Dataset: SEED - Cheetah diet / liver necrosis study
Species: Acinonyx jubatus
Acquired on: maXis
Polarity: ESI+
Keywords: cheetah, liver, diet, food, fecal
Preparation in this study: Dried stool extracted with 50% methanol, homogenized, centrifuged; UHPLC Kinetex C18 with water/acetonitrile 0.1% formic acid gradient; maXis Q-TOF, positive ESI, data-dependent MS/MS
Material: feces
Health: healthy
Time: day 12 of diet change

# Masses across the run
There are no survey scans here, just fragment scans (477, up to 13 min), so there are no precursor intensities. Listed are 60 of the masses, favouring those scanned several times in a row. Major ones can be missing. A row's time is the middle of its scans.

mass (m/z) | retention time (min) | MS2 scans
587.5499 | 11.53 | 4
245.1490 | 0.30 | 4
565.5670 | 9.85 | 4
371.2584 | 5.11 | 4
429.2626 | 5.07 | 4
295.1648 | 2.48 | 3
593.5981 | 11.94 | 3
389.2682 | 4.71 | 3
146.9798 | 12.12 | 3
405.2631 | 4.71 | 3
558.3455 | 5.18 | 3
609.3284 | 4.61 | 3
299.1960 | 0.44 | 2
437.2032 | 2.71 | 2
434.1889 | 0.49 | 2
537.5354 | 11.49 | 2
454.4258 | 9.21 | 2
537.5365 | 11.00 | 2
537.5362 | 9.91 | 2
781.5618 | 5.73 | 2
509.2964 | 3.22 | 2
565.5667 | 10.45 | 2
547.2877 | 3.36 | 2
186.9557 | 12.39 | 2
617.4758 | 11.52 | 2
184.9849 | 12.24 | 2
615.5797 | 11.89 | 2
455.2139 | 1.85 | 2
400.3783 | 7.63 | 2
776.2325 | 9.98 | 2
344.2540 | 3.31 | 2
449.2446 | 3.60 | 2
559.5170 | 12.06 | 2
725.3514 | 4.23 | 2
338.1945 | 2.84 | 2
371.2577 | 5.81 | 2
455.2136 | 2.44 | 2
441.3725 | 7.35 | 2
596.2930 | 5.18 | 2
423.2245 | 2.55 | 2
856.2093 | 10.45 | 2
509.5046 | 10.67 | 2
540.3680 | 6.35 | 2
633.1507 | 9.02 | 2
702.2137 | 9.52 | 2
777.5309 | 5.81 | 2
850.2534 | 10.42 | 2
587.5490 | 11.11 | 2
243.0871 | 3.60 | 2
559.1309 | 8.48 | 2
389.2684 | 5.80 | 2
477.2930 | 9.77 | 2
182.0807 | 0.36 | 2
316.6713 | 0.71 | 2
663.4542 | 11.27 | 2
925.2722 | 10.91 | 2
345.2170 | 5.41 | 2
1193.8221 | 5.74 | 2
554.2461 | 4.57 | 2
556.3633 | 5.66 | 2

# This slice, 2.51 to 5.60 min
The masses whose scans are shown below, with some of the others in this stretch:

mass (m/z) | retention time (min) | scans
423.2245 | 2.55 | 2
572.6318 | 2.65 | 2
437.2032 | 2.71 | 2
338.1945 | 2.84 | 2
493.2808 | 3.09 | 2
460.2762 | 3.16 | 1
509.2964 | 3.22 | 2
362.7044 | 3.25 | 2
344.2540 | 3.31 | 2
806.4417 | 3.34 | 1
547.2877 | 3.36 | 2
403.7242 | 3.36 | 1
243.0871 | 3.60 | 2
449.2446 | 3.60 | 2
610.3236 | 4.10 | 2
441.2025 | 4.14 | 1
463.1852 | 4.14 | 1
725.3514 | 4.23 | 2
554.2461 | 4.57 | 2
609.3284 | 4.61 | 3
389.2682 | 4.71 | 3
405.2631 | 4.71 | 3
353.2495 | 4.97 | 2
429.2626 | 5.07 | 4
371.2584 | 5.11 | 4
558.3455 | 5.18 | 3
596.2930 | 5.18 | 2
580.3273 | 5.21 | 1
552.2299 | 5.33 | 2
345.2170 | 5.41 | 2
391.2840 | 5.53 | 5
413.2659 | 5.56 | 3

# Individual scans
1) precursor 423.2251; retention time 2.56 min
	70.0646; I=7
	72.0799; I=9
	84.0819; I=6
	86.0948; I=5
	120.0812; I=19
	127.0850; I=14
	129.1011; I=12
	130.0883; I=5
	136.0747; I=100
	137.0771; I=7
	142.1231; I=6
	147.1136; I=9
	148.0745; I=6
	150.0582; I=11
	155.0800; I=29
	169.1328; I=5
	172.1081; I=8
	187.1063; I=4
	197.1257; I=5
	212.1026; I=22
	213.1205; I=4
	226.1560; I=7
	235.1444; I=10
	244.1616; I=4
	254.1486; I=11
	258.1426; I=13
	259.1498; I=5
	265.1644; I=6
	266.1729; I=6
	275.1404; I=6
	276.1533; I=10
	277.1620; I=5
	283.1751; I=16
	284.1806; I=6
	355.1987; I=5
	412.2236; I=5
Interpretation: C20H31N4O6+; most likely C20H30N4O6 as [M+H]+. No structure assigned. Estimated probability 0.92. Class: Polypeptides. A better scan would help confirm this.
Candidates for C20H30N4O6 [M+H]+, with the chance of each:
  0.16 CCC(C)C(NC(=O)C(N)Cc1ccccc1)C(=O)NC(CO)C(=O)NCC(=O)O (in silico)
  0.84 not listed
Peaks:
  70.0646: C4H8N+
  72.0799: C4H10N+
  120.0812: C8H10N+
  129.1011: C6H13N2O+
  136.0747: C8H10NO+
  142.1231: C8H16NO+
  148.0745: C9H10NO+
  169.1328: C9H17N2O+
  172.1081: C7H14N3O2+
  212.1026: C9H14N3O3+
  235.1444: C13H19N2O2+
  254.1486: C12H20N3O3+
  276.1533: C11H22N3O5+
  283.1751: C13H23N4O3+

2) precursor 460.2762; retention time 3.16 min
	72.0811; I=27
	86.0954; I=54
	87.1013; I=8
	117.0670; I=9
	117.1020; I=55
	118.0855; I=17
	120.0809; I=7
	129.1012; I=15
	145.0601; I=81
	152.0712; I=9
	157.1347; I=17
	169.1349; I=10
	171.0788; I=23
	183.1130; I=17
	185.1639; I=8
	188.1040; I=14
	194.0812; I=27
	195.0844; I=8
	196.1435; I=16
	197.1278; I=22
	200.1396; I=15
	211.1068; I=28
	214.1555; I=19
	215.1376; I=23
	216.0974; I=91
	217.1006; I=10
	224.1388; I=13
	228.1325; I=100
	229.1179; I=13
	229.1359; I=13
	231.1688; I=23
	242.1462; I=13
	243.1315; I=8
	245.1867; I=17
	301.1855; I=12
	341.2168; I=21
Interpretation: C20H38N5O7+; most likely C20H37N5O7 as [M+H]+. No structure assigned. A better scan would help confirm this. Estimated probability 0.88.
Peaks:
  72.0811: C4H10N+
  86.0954: C5H12N+
  117.1020: C5H13N2O+
  118.0855: C5H12NO2+
  120.0809: C8H10N+
  129.1012: C6H13N2O+
  145.0601: C5H9N2O3+
  152.0712: C8H10NO2+
  171.0788: C10H9N3+•
  183.1130: C9H15N2O2+
  185.1639: C10H21N2O+
  194.0812: C10H12NO3+
  196.1435: C10H18N3O+
  197.1278: C10H17N2O2+
  200.1396: C9H18N3O2+
  211.1068: C10H15N2O3+
  215.1376: C10H19N2O3+
  216.0974: C8H14N3O4+
  224.1388: C11H18N3O2+
  228.1325: C10H18N3O3+
  229.1179: C10H17N2O4+
  231.1688: C11H23N2O3+
  242.1462: C6H20N5O5+
  245.1867: C15H23N3+•
  301.1855: C13H25N4O4+
  341.2168: C16H29N4O4+

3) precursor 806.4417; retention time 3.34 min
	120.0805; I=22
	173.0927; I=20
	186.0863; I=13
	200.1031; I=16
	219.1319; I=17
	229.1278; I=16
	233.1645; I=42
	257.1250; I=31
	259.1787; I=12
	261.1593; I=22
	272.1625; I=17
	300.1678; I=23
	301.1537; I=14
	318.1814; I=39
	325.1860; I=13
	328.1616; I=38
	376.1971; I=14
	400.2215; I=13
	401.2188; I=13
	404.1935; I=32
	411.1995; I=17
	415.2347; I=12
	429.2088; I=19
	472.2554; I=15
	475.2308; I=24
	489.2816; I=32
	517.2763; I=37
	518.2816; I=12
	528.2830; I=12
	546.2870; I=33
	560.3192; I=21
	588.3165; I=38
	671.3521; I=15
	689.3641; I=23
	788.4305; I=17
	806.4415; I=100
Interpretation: C37H60N9O11+; most likely C37H59N9O11 as [M+H]+. No structure assigned. Estimated probability 0.71.
Peaks:
  120.0805: C8H10N+
  186.0863: C7H12N3O3+
  200.1031: C8H14N3O3+
  233.1645: C14H21N2O+
  261.1593: C15H21N2O2+
  300.1678: C13H18N9+
  301.1537: C17H21N2O3+
  318.1814: C17H24N3O3+
  528.2830: C27H38N5O6+
  788.4305: C37H58N9O10+ (H2O lost)
  806.4415: C37H60N9O11+ precursor

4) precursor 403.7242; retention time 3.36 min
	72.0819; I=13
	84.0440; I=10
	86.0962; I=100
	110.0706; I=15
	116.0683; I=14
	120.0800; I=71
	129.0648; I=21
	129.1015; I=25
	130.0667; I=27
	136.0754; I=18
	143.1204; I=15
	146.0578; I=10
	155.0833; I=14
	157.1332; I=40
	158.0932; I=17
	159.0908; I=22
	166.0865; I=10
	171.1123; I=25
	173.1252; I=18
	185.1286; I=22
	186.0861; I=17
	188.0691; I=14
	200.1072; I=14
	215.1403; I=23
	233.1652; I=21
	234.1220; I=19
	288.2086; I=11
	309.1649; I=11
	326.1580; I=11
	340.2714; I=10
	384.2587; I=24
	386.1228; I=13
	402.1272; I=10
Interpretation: Low-mass fragments fit 166.0865 C9H12NO2+, 159.0908 C10H11N2+, 157.1332 C8H17N2O+, 136.0754 C8H10NO+, 129.0648 C5H9N2O2+, 120.0800 C8H10N+, 110.0706 C5H8N3+, 86.0962 C5H12N+, 84.0440 C4H6NO+. Often a marker: 159.0908 (tryptophan immonium), 136.0754 (tyrosine immonium), 120.0800 (phenylalanine immonium); isomers are possible.

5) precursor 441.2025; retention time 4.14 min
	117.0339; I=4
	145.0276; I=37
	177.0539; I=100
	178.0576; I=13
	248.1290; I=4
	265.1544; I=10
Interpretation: C24H28N2O6, seen as [M+H]+. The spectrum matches Diferuloyl putrescine, COc1cc(C=CC(=O)NCCCCNC(=O)C=Cc2ccc(O)c(OC)c2)ccc1O (MSI level 2). Regioisomers cannot be ruled out by MS2.
Peaks:
  117.0339: C8H5O+
  145.0276: C9H5O2+
  177.0539: C10H9O3+ feruloyl acylium
  265.1544: C14H21N2O3+ (*NCCCCNC(=O)C=Cc1ccc(O)c(OC)c1)

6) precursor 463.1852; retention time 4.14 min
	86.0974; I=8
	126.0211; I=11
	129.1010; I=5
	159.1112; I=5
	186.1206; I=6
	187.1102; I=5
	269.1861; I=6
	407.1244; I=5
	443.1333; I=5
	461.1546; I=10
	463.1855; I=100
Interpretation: Appears at about the same time as scan 5, and the two masses fit one molecule, C24H28N2O6, as [M+H]+ there and [M+Na]+ here. The ion is then C24H28N2NaO6+.

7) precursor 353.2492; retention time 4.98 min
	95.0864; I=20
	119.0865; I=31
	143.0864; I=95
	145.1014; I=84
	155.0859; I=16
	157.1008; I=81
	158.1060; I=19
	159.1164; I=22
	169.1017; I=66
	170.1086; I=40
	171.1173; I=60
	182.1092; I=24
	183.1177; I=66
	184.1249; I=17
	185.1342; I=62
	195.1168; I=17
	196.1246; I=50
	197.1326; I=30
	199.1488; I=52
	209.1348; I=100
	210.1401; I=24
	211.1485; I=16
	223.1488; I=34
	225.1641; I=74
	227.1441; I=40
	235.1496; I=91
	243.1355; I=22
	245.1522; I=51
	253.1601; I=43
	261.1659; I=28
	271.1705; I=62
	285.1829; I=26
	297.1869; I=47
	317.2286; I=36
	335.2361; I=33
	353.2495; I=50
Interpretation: Neutral losses: 2 H2O to 317.2286, C4H8 to 297.1869. Low-mass fragments fit 155.0859 C12H11+, 145.1014 C11H13+.

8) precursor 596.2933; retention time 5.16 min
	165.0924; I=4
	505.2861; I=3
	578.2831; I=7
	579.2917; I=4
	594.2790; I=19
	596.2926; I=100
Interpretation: Tentative composition C26H46NO14+. A better scan would help confirm this.

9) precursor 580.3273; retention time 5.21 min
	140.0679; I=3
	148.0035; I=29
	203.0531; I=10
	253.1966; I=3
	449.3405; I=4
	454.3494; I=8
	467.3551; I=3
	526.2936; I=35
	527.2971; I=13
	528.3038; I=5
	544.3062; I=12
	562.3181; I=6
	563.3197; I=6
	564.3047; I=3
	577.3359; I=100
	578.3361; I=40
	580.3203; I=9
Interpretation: Ion formula C29H51NNaO7S+; adduct and structure open. A better scan would help confirm this. Much of the strong signal is not assigned to this ion.

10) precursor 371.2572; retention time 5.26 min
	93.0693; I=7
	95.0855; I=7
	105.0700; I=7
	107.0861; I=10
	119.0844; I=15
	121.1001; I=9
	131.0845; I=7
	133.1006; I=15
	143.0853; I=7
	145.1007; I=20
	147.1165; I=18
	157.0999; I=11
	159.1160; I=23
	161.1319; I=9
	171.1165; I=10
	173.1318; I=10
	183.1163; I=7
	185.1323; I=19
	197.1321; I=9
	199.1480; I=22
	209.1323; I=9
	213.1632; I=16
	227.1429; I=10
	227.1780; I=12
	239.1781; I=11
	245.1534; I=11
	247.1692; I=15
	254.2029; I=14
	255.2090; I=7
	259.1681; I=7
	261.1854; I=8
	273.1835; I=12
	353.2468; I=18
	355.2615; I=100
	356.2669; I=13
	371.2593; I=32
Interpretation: Ion formula C24H35O3+; adduct and structure open. Estimated probability 1.00. Class: Steroids and steroid derivatives.
Peaks:
  93.0693: C7H9+
  95.0855: C7H11+
  105.0700: C8H9+
  107.0861: C8H11+
  119.0844: C9H11+
  121.1001: C9H13+
  131.0845: C10H11+
  133.1006: C10H13+
  143.0853: C11H11+
  145.1007: C11H13+
  147.1165: C11H15+
  157.0999: C12H13+
  159.1160: C12H15+
  161.1319: C12H17+
  171.1165: C13H15+
  173.1318: C13H17+
  183.1163: C14H15+
  185.1323: C14H17+
  197.1321: C15H17+
  199.1480: C15H19+
  209.1323: C16H17+
  213.1632: C16H21+
  227.1429: C16H19O+
  227.1780: C17H23+
  239.1781: C18H23+
  245.1534: C16H21O2+
  247.1692: C16H23O2+
  254.2029: C19H26+•
  259.1681: C17H23O2+
  261.1854: C17H25O2+
  273.1835: C18H25O2+ (C6H10O lost)
  353.2468: C24H33O2+ (H2O lost)
  371.2593: C24H35O3+ precursor

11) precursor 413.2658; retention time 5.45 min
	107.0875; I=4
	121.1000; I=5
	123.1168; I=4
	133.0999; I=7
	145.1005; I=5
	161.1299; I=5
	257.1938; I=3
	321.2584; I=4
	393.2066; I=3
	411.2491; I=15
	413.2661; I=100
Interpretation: Tentative composition C24H38NaO4+. Estimated probability 0.86.
Candidates for C24H38O4 [M+Na]+, with the chance of each:
  0.11 3beta,7beta-Dihydroxychol-5-en-24-oic Acid, CC(CCC(=O)O)C1CCC2C3C(O)C=C4CC(O)CCC4(C)C3CCC12C
  0.09 3beta,6beta-Dihydroxychol-4-en-24-oic Acid, CC(CCC(=O)O)C1CCC2C3CC(O)C4=CC(O)CCC4(C)C3CCC12C
  0.08 CCC=CC=CC=CCCCCCCCCC1(C)CC2(C)OC(=O)CC2OO1
  0.05 3beta,7alpha-Dihydroxychol-4-en-24-oic Acid, CC(CCC(=O)O)C1CCC2C3C(O)CC4=CC(O)CCC4(C)C3CCC12C
  0.67 not listed
Peaks:
  121.1000: C9H13+
  123.1168: C9H15+
  133.0999: C10H13+
  145.1005: C11H13+
  321.2584: C24H33+
  413.2661: C24H38NaO4+ precursor

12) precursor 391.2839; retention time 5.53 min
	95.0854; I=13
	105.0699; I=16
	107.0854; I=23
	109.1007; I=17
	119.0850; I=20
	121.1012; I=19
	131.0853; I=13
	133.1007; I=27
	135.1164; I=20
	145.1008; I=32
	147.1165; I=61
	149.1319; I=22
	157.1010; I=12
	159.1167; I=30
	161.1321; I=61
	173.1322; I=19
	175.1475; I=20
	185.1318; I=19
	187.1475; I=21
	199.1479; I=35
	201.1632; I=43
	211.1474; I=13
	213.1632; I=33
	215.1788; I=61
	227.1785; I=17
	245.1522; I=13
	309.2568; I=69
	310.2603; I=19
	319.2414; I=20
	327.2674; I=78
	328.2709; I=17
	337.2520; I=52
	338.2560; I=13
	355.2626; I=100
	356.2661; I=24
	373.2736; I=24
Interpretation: C24H38O4, seen as [M+H]+. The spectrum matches 12-Ketolithocholic acid, C12(C)CCC(O)CC1CCC1C2CC(=O)C2(C)C(C(C)CCC(=O)O)CCC12 (MSI level 2). Stereochemistry is not determined.
Peaks:
  95.0854: C7H11+
  105.0699: C8H9+
  107.0854: C8H11+
  109.1007: C8H13+
  119.0850: C9H11+
  121.1012: C9H13+
  131.0853: C10H11+
  133.1007: C10H13+
  135.1164: C10H15+
  145.1008: C11H13+
  147.1165: C11H15+
  149.1319: C11H17+
  157.1010: C12H13+
  159.1167: C12H15+
  161.1321: C12H17+
  173.1322: C13H17+
  175.1475: C13H19+
  185.1318: C14H17+
  187.1475: C14H19+
  199.1479: C15H19+
  201.1632: C15H21+
  211.1474: C16H19+
  213.1632: C16H21+
  215.1788: C16H23+
  227.1785: C17H23+
  245.1522: C16H21O2+
  309.2568: C23H33+
  319.2414: C24H31+
  327.2674: C23H35O+ (CH2O2 + H2O lost)
  337.2520: C24H33O+ (3 H2O lost)
  355.2626: C24H35O2+ (2 H2O lost)
  373.2736: C24H37O3+ (H2O lost)

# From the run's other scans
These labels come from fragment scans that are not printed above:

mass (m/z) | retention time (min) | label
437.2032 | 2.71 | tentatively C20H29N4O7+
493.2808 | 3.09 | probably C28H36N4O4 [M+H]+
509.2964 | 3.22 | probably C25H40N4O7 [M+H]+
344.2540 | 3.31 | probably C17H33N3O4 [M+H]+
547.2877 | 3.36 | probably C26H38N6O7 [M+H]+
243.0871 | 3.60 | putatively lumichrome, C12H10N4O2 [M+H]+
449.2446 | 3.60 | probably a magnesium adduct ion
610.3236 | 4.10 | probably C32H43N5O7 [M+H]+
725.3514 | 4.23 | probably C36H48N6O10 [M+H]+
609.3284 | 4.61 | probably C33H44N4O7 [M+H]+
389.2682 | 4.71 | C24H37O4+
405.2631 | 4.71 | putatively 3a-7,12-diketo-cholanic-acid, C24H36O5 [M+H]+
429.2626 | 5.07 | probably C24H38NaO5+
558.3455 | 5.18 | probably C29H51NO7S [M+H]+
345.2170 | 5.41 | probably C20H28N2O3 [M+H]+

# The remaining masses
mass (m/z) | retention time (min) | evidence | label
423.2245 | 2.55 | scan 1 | probably C20H30N4O6 [M+H]+
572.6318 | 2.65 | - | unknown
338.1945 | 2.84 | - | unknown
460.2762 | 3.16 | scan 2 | probably C20H37N5O7 [M+H]+
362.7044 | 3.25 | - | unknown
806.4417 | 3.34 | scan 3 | probably C37H59N9O11 [M+H]+
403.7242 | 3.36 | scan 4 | unknown
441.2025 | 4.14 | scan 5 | putatively Diferuloyl putrescine, C24H28N2O6 [M+H]+
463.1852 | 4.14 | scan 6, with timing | probably [M+Na]+ of the molecule that gives 441.2025 (putatively Diferuloyl putrescine)
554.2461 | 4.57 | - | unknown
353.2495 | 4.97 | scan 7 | unknown
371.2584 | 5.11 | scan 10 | C24H35O3+
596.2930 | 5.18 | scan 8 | tentatively C26H46NO14+
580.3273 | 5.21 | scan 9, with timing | probably [M+Na]+ of the molecule that gives 558.3455 (C29H51NO7S)
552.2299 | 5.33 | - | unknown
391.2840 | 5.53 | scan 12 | putatively 12-Ketolithocholic acid, C24H38O4 [M+H]+
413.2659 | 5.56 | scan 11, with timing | probably [M+Na]+ of the molecule that gives 391.2840 (putatively 12-Ketolithocholic acid)

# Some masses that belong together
- At 4.14 min, 2 masses probably come from one molecule, putatively Diferuloyl putrescine (C24H28N2O6): 441.2025 [M+H]+ and 463.1852 [M+Na]+.
- At 5.18 min, 2 masses probably come from one molecule, C29H51NO7S: 558.3455 [M+H]+ and 580.3273 [M+Na]+.
- At 5.53 min, 2 masses probably come from one molecule, putatively 12-Ketolithocholic acid (C24H38O4): 391.2840 [M+H]+ and 413.2659 [M+Na]+.